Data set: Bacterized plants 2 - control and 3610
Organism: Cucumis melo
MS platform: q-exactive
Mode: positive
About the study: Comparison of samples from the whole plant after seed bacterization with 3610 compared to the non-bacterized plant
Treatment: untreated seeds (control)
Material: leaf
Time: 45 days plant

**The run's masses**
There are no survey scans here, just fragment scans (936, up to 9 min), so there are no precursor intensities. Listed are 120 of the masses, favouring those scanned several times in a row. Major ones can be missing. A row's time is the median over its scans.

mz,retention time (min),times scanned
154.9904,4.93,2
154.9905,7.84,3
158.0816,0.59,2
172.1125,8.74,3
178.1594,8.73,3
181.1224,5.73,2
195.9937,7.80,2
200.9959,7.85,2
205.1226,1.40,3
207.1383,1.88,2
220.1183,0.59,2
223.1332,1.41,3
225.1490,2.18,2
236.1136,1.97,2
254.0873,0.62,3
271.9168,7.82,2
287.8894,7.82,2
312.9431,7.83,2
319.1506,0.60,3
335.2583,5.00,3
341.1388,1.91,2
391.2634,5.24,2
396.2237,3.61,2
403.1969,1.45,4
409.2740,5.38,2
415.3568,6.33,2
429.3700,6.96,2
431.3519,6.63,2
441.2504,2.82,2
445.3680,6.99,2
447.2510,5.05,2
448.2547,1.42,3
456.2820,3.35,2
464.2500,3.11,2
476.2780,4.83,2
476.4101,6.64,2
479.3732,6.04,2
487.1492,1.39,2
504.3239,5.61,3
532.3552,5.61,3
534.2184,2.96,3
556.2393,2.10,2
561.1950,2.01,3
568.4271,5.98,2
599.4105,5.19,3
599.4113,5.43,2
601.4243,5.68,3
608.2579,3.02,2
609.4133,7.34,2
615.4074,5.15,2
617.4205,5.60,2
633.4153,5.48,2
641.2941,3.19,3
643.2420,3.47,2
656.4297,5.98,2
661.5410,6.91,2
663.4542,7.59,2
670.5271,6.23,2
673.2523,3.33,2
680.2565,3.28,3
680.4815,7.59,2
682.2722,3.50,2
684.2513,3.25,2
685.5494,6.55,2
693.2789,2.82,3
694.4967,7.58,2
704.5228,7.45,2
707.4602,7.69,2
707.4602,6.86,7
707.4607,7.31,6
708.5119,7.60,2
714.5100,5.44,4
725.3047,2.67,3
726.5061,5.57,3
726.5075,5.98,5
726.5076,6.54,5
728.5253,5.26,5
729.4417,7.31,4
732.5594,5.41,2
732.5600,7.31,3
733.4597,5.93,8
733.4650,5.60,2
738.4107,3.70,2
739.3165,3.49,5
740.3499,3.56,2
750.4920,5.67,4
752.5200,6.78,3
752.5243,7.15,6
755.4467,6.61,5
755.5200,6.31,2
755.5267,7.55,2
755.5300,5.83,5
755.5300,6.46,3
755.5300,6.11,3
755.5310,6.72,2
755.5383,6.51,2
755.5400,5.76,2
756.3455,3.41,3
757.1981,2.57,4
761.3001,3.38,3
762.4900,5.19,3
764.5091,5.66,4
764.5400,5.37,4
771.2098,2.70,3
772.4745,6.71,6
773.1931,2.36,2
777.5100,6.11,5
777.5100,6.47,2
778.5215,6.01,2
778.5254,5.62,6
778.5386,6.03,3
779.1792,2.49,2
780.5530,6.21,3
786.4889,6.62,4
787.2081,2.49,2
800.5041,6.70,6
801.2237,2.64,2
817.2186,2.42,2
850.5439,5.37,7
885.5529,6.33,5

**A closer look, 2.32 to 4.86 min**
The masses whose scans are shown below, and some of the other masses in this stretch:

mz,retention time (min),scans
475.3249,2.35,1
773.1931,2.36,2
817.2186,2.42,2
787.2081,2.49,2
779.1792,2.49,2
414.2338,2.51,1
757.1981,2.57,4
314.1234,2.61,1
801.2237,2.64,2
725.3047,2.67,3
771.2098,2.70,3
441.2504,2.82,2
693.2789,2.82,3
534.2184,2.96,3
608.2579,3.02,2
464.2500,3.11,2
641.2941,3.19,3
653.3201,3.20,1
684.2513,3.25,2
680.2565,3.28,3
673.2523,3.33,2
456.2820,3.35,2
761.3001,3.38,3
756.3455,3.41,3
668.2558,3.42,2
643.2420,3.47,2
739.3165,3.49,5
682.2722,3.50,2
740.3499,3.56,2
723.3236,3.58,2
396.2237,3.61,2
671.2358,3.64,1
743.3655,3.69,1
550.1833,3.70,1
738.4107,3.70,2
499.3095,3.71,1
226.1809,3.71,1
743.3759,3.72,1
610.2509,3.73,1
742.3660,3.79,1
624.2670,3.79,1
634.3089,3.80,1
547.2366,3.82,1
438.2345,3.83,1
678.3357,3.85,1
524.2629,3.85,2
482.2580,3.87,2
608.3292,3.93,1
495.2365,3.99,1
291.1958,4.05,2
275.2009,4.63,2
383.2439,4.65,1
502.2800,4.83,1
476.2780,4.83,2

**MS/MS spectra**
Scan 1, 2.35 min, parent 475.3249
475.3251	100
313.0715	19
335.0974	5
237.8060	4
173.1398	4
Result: Ion formula C24H44N4NaO4+; adduct and structure open. This ion alone may not settle the call.

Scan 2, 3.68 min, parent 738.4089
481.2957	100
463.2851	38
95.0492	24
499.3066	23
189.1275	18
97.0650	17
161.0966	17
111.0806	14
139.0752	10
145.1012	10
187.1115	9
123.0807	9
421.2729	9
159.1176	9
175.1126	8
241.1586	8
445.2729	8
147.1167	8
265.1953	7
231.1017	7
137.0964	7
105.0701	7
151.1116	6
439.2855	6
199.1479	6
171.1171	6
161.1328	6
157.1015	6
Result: [M+NH4]+ of C38H56O13. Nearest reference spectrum Cucurbitacin B 2-O-beta-D-glucoside, CC(=O)OC(C)(C)C=CC(=O)C(C)(O)C1C(O)CC2(C)C3CC=C4C(CC(OC5OC(CO)C(O)C(O)C5O)C(=O)C4(C)C)C3(C)C(=O)CC12C; the fit is partial, so an isomer is as likely.
Fragment ions: 95.0492 C6H7O+; 97.0650 C6H9O+; 111.0806 C7H11O+; 123.0807 C8H11O+; 137.0964 C9H13O+; 139.0752 C8H11O2+; 145.1012 C11H13+; 147.1167 C11H15+; 151.1116 C10H15O+; 157.1015 C12H13+; 159.1176 C12H15+; 161.0966 C11H13O+; 161.1328 C12H17+; 171.1171 C13H15+; 175.1126 C12H15O+; 187.1115 C13H15O+; 189.1275 C13H17O+; 199.1479 C15H19+; 231.1017 C14H15O3+; 241.1586 C17H21O+; 265.1953 C20H25+; 421.2729 C28H37O3+; 481.2957 C30H41O5+

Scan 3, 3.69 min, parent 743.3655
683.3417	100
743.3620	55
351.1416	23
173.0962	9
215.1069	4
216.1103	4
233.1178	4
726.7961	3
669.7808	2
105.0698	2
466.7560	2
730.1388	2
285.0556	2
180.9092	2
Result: Appears at about the same time as scan 2, and the two masses fit one molecule, C38H56O13, as [M+NH4]+ there and [M+Na]+ here. [M+Na]+ of C38H56O13; a weak lead is Cucurbitacin B 2-O-beta-D-glucoside, CC(=O)OC(C)(C)C=CC(=O)C(C)(O)C1C(O)CC2(C)C3CC=C4C(CC(OC5OC(CO)C(O)C(O)C5O)C(=O)C4(C)C)C3(C)C(=O)CC12C or something close to it.
Fragment ions: 173.0962 C12H13O+; 215.1069 C14H15O2+; 351.1416 C16H24NaO7+; 683.3417 C36H52NaO11+ (loss of C2H4O2); 743.3620 precursor

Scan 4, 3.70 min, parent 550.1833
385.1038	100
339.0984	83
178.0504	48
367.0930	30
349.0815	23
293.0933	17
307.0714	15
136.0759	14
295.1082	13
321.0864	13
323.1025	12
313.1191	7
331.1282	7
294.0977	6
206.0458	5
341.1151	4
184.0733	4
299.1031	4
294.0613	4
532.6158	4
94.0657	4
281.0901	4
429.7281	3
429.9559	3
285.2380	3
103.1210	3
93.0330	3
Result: Likely formula C28H27N3O9 ([M+H]+, ion C28H28N3O9+).
Fragment ions: 136.0759 C8H10NO+; 178.0504 C9H8NO3+; 206.0458 C10H8NO4+; 293.0933 C17H13N2O3+; 295.1082 C17H15N2O3+; 299.1031 C16H15N2O4+; 307.0714 C17H11N2O4+; 313.1191 C17H17N2O4+; 321.0864 C18H13N2O4+; 323.1025 C18H15N2O4+; 331.1282 C17H19N2O5+; 339.0984 C18H15N2O5+; 349.0815 C19H13N2O5+; 367.0930 C19H15N2O6+ (loss of C9H13NO3); 385.1038 C19H17N2O7+ (loss of C9H11NO2)

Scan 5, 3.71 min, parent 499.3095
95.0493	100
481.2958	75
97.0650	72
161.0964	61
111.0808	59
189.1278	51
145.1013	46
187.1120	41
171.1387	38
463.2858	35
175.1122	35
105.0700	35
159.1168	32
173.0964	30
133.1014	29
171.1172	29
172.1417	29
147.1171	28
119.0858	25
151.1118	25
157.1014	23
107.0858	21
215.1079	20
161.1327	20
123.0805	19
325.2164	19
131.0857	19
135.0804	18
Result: Low-mass fragments fit 171.1387 C10H19O2+, 171.1172 C13H15+, 161.1327 C12H17+, 159.1168 C12H15+, 157.1014 C12H13+, 151.1118 C10H15O+, 147.1171 C11H15+, 145.1013 C11H13+, 135.0804 C9H11O+, 133.1014 C10H13+, 131.0857 C10H11+, 123.0805 C8H11O+, 119.0858 C9H11+, 111.0808 C7H11O+, 107.0858 C8H11+, 105.0700 C8H9+, 97.0650 C6H9O+, 95.0493 C6H7O+.

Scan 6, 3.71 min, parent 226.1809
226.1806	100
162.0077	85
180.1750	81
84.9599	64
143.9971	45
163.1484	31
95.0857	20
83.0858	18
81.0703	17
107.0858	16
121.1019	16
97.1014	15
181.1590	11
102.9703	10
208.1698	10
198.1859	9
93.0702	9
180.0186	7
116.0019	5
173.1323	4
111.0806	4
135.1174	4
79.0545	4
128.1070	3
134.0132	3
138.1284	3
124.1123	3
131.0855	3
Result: Ion formula probably C13H24NO2+.
Fragment ions: 79.0545 C6H7+ (loss of C7H17NO2); 81.0703 C6H9+ (loss of C7H15NO2); 83.0858 C6H11+ (loss of C7H13NO2); 93.0702 C7H9+ (loss of C6H15NO2); 95.0857 C7H11+ (loss of C6H13NO2); 97.1014 C7H13+ (loss of C6H11NO2); 107.0858 C8H11+ (loss of C5H13NO2); 111.0806 C7H11O+ (loss of C6H13NO); 121.1019 C9H13+ (loss of C4H11NO2); 128.1070 C7H14NO+ (loss of C6H10O); 135.1174 C10H15+ (loss of C3H9NO2); 163.1484 C12H19+ (loss of CH5NO2); 173.1323 C13H17+ (loss of 2 H2O + NH3); 180.1750 C12H22N+ (loss of CH2O2); 181.1590 C12H21O+ (loss of CH3NO); 198.1859 C12H24NO+ (loss of CO); 208.1698 C13H22NO+ (loss of H2O); 226.1806 precursor

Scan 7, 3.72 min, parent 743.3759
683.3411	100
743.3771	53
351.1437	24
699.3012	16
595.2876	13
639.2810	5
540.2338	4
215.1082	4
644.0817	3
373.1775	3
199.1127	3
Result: Tentative formulas, best first: C39H55N2O12+ 0.20.

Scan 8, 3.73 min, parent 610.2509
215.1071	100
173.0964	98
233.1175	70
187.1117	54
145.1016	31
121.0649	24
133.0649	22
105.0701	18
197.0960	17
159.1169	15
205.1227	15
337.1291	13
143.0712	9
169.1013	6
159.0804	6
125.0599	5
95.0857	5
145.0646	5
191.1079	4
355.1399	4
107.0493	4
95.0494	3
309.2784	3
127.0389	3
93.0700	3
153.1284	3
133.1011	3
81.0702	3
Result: Likely formula C29H36O13 ([M+NH4]+, ion C29H40NO13+).
Fragment ions: 95.0857 C7H11+; 105.0701 C8H9+; 121.0649 C8H9O+; 125.0599 C7H9O2+; 133.0649 C9H9O+; 143.0712 C7H11O3+; 145.0646 C10H9O+; 145.1016 C11H13+; 159.0804 C11H11O+; 159.1169 C12H15+; 169.1013 C13H13+; 173.0964 C12H13O+; 187.1117 C13H15O+; 197.0960 C14H13O+; 205.1227 C13H17O2+; 215.1071 C14H15O2+; 233.1175 C14H17O3+; 337.1291 C17H21O7+

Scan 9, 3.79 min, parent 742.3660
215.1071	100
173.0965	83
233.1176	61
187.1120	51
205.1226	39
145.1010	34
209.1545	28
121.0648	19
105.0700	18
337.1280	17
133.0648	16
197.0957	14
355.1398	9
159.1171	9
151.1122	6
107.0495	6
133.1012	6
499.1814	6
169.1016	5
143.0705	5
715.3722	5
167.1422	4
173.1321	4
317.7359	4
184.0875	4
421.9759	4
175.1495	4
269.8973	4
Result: Likely formula C36H52O15 ([M+NH4]+, ion C36H56NO15+).
Fragment ions: 105.0700 C8H9+; 107.0495 C7H7O+; 121.0648 C8H9O+; 133.0648 C9H9O+; 133.1012 C10H13+; 143.0705 C7H11O3+; 145.1010 C11H13+; 151.1122 C10H15O+; 159.1171 C12H15+; 169.1016 C13H13+; 173.0965 C12H13O+; 173.1321 C13H17+; 187.1120 C13H15O+; 197.0957 C14H13O+; 205.1226 C13H17O2+; 209.1545 C13H21O2+; 215.1071 C14H15O2+; 233.1176 C14H17O3+; 337.1280 C17H21O7+; 355.1398 C17H23O8+; 499.1814 C23H31O12+

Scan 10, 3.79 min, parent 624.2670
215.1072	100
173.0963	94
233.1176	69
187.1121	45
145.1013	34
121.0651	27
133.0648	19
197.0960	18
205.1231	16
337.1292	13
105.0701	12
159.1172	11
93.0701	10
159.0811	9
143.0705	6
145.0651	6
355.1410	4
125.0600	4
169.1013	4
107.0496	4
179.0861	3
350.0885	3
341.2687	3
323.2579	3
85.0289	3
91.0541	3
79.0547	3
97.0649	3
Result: Low-mass fragments fit 159.1172 C12H15+, 145.1013 C11H13+, 143.0705 C7H11O3+, 121.0651 C8H9O+, 105.0701 C8H9+, 93.0701 C7H9+. Tentative formulas, best first: C30H42NO13+ 0.48.

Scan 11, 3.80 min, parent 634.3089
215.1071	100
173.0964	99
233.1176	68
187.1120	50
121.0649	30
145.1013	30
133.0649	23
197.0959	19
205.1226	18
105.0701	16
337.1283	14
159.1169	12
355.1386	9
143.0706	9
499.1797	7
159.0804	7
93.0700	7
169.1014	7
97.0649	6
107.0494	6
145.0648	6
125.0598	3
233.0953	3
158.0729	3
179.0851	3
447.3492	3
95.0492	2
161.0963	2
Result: Low-mass fragments fit 169.1014 C13H13+, 159.1169 C12H15+, 145.1013 C11H13+, 143.0706 C7H11O3+, 121.0649 C8H9O+, 107.0494 C7H7O+, 105.0701 C8H9+, 97.0649 C6H9O+, 93.0700 C7H9+. Tentative formulas, best first: C29H48NO14+ 0.47.

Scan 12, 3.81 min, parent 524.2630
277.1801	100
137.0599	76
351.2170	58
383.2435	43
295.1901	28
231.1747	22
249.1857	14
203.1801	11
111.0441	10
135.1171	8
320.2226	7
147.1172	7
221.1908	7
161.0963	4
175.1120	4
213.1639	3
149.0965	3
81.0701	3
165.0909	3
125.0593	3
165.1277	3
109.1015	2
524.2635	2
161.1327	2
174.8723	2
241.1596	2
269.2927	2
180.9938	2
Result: Precursor loses C2H8NO4P to 383.2435. Low-mass fragments fit 147.1172 C11H15+, 135.1171 C10H15+, 111.0441 C6H7O2+. Tentative formulas, best first: C23H43NO10P+ 0.46; C28H39NNaO7+ 0.09; C30H38NO7+ 0.08.

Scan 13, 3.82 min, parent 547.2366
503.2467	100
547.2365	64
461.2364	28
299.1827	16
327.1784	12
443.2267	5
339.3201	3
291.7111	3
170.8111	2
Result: Ion formula probably C23H40NaO13+.
Fragment ions: 299.1827 C14H28NaO5+; 327.1784 C15H28NaO6+; 461.2364 C20H38NaO10+ (loss of C3H2O3); 503.2467 C22H40NaO11+ (loss of CO2); 547.2365 precursor

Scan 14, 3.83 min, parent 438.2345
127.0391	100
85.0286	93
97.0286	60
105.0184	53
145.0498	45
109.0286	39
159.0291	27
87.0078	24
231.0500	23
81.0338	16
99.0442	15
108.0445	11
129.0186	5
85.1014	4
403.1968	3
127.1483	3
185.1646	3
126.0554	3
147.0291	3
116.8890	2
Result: Ion formula probably C19H36NO10+.
Fragment ions: 81.0338 C5H5O+; 85.0286 C4H5O2+; 87.0078 C3H3O3+; 97.0286 C5H5O2+; 99.0442 C5H7O2+; 105.0184 C3H5O4+; 109.0286 C6H5O2+; 127.0391 C6H7O3+; 129.0186 C5H5O4+; 145.0498 C6H9O4+; 159.0291 C6H7O5+; 231.0500 C9H11O7+

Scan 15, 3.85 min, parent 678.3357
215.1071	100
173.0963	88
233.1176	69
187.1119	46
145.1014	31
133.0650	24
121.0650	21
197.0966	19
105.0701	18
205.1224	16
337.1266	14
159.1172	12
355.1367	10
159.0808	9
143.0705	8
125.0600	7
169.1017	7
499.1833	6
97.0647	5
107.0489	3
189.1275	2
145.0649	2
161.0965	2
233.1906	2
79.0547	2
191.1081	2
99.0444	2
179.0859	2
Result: Low-mass fragments fit 169.1017 C13H13+, 159.1172 C12H15+, 145.1014 C11H13+, 143.0705 C7H11O3+, 125.0600 C7H9O2+, 121.0650 C8H9O+, 105.0701 C8H9+.

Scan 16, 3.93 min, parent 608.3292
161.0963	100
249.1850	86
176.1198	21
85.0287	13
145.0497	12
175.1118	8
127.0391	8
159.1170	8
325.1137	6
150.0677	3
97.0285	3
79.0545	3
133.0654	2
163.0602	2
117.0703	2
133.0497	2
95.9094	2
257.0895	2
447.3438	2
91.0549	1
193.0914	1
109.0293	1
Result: Tentative formulas, best first: C28H50NO13+ 0.67. Top candidate: [M+NH4]+ of C28H46O13. Under C28H50NO13+: assigned product ions: 325.1137 C12H21O10+, 249.1850 C16H25O2+, 175.1118 C12H15O+, 161.0963 C11H13O+, 159.1170 C12H15+, 145.0497 C6H9O4+, 127.0391 C6H7O3+, 85.0287 C4H5O2+.

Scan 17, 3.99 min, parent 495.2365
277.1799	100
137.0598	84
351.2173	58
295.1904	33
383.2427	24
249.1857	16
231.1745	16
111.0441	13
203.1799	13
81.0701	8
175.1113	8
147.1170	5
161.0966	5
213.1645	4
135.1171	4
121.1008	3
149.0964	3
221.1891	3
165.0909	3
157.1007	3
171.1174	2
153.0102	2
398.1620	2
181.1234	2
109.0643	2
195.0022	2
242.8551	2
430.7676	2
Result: Low-mass fragments fit 147.1170 C11H15+, 111.0441 C6H7O2+, 81.0701 C6H9+. Tentative formulas, best first: C22H40O10P+ 0.40; C29H35O7+ 0.12; C27H36NaO7+ 0.10.

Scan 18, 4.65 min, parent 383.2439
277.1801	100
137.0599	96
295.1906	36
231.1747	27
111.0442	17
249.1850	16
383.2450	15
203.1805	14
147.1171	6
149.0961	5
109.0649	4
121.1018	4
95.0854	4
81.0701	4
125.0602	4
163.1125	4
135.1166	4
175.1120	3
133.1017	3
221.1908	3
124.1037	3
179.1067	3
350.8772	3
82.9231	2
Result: Likely formula C21H34O6 ([M+H]+, ion C21H35O6+).
Fragment ions: 81.0701 C6H9+; 95.0854 C7H11+; 109.0649 C7H9O+; 111.0442 C6H7O2+; 121.1018 C9H13+; 137.0599 C8H9O2+; 147.1171 C11H15+; 149.0961 C10H13O+; 203.1805 C15H23+ (loss of C6H12O6); 231.1747 C16H23O+ (loss of C5H12O5); 249.1850 C16H25O2+ (loss of C5H10O4); 277.1801 C17H25O3+ (loss of C4H10O3); 295.1906 C17H27O4+ (loss of C4H8O2); 383.2450 precursor

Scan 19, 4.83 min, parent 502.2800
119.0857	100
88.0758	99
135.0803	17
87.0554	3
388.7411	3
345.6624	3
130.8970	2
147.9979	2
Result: Tentative formulas, best first: C28H40NO7+ 0.58. Under C28H40NO7+: fragment formulas: 135.0803 C9H11O+, 119.0857 C9H11+.

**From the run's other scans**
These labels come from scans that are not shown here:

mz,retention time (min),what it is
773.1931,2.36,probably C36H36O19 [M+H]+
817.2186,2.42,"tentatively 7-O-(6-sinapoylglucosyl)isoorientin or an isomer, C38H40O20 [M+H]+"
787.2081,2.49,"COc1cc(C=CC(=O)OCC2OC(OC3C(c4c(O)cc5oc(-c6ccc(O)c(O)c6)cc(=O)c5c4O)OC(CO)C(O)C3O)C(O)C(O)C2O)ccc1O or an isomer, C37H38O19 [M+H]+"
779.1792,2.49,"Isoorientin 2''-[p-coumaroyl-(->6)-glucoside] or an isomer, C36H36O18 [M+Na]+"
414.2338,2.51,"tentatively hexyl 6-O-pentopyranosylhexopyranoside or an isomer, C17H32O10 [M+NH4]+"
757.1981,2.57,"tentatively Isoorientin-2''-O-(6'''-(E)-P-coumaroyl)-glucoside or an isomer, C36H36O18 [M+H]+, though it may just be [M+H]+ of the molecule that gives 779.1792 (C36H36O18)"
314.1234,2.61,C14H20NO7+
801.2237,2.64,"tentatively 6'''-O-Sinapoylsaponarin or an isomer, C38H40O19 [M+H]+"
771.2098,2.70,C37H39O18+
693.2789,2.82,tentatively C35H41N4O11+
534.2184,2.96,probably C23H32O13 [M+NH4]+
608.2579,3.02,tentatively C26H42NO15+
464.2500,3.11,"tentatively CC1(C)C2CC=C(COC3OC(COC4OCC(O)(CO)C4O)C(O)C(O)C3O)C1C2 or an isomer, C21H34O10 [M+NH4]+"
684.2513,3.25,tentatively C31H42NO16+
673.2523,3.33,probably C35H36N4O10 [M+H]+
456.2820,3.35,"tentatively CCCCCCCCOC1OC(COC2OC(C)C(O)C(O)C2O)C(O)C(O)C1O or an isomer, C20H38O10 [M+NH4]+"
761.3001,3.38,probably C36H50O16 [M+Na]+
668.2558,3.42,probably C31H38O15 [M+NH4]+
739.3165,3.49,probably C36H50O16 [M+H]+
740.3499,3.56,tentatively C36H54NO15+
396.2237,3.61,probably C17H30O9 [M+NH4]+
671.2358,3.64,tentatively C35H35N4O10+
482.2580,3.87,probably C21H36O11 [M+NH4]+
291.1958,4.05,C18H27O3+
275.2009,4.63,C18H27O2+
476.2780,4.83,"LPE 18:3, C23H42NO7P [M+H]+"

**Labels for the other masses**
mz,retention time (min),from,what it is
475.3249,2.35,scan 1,probably C24H44N4NaO4+
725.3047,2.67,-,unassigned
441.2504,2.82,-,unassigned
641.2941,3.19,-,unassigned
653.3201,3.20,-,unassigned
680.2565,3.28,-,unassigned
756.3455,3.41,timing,probably [M+NH4]+ of the molecule that gives 739.3165 (C36H50O16)
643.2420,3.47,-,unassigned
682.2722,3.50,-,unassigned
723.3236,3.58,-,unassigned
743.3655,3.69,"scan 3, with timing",probably [M+Na]+ of the molecule that gives 738.4107 (tentatively Cucurbitacin B 2-O-beta-D-glucoside or an isomer)
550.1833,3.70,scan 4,probably C28H27N3O9 [M+H]+
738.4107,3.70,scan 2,"tentatively Cucurbitacin B 2-O-beta-D-glucoside or an isomer, C38H56O13 [M+NH4]+"
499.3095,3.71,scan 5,unassigned
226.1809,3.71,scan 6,tentatively C13H24NO2+
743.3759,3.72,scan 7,unassigned
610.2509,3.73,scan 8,probably C29H36O13 [M+NH4]+
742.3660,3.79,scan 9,probably C36H52O15 [M+NH4]+
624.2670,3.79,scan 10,unassigned
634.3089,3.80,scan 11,unassigned
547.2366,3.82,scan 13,tentatively C23H40NaO13+
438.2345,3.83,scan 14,tentatively C19H36NO10+
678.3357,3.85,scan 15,unassigned
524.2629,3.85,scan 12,unassigned
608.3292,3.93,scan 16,unassigned
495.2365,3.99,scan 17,unassigned
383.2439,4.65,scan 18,probably C21H34O6 [M+H]+
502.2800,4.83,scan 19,unassigned

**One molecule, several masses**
- At 3.49 min, 2 masses probably come from one molecule, C36H50O16: 739.3165 [M+H]+ and 756.3455 [M+NH4]+.
- At 3.70 min, 2 masses probably come from one molecule, tentatively Cucurbitacin B 2-O-beta-D-glucoside or an isomer (C38H56O13): 738.4107 [M+NH4]+ and 743.3655 [M+Na]+.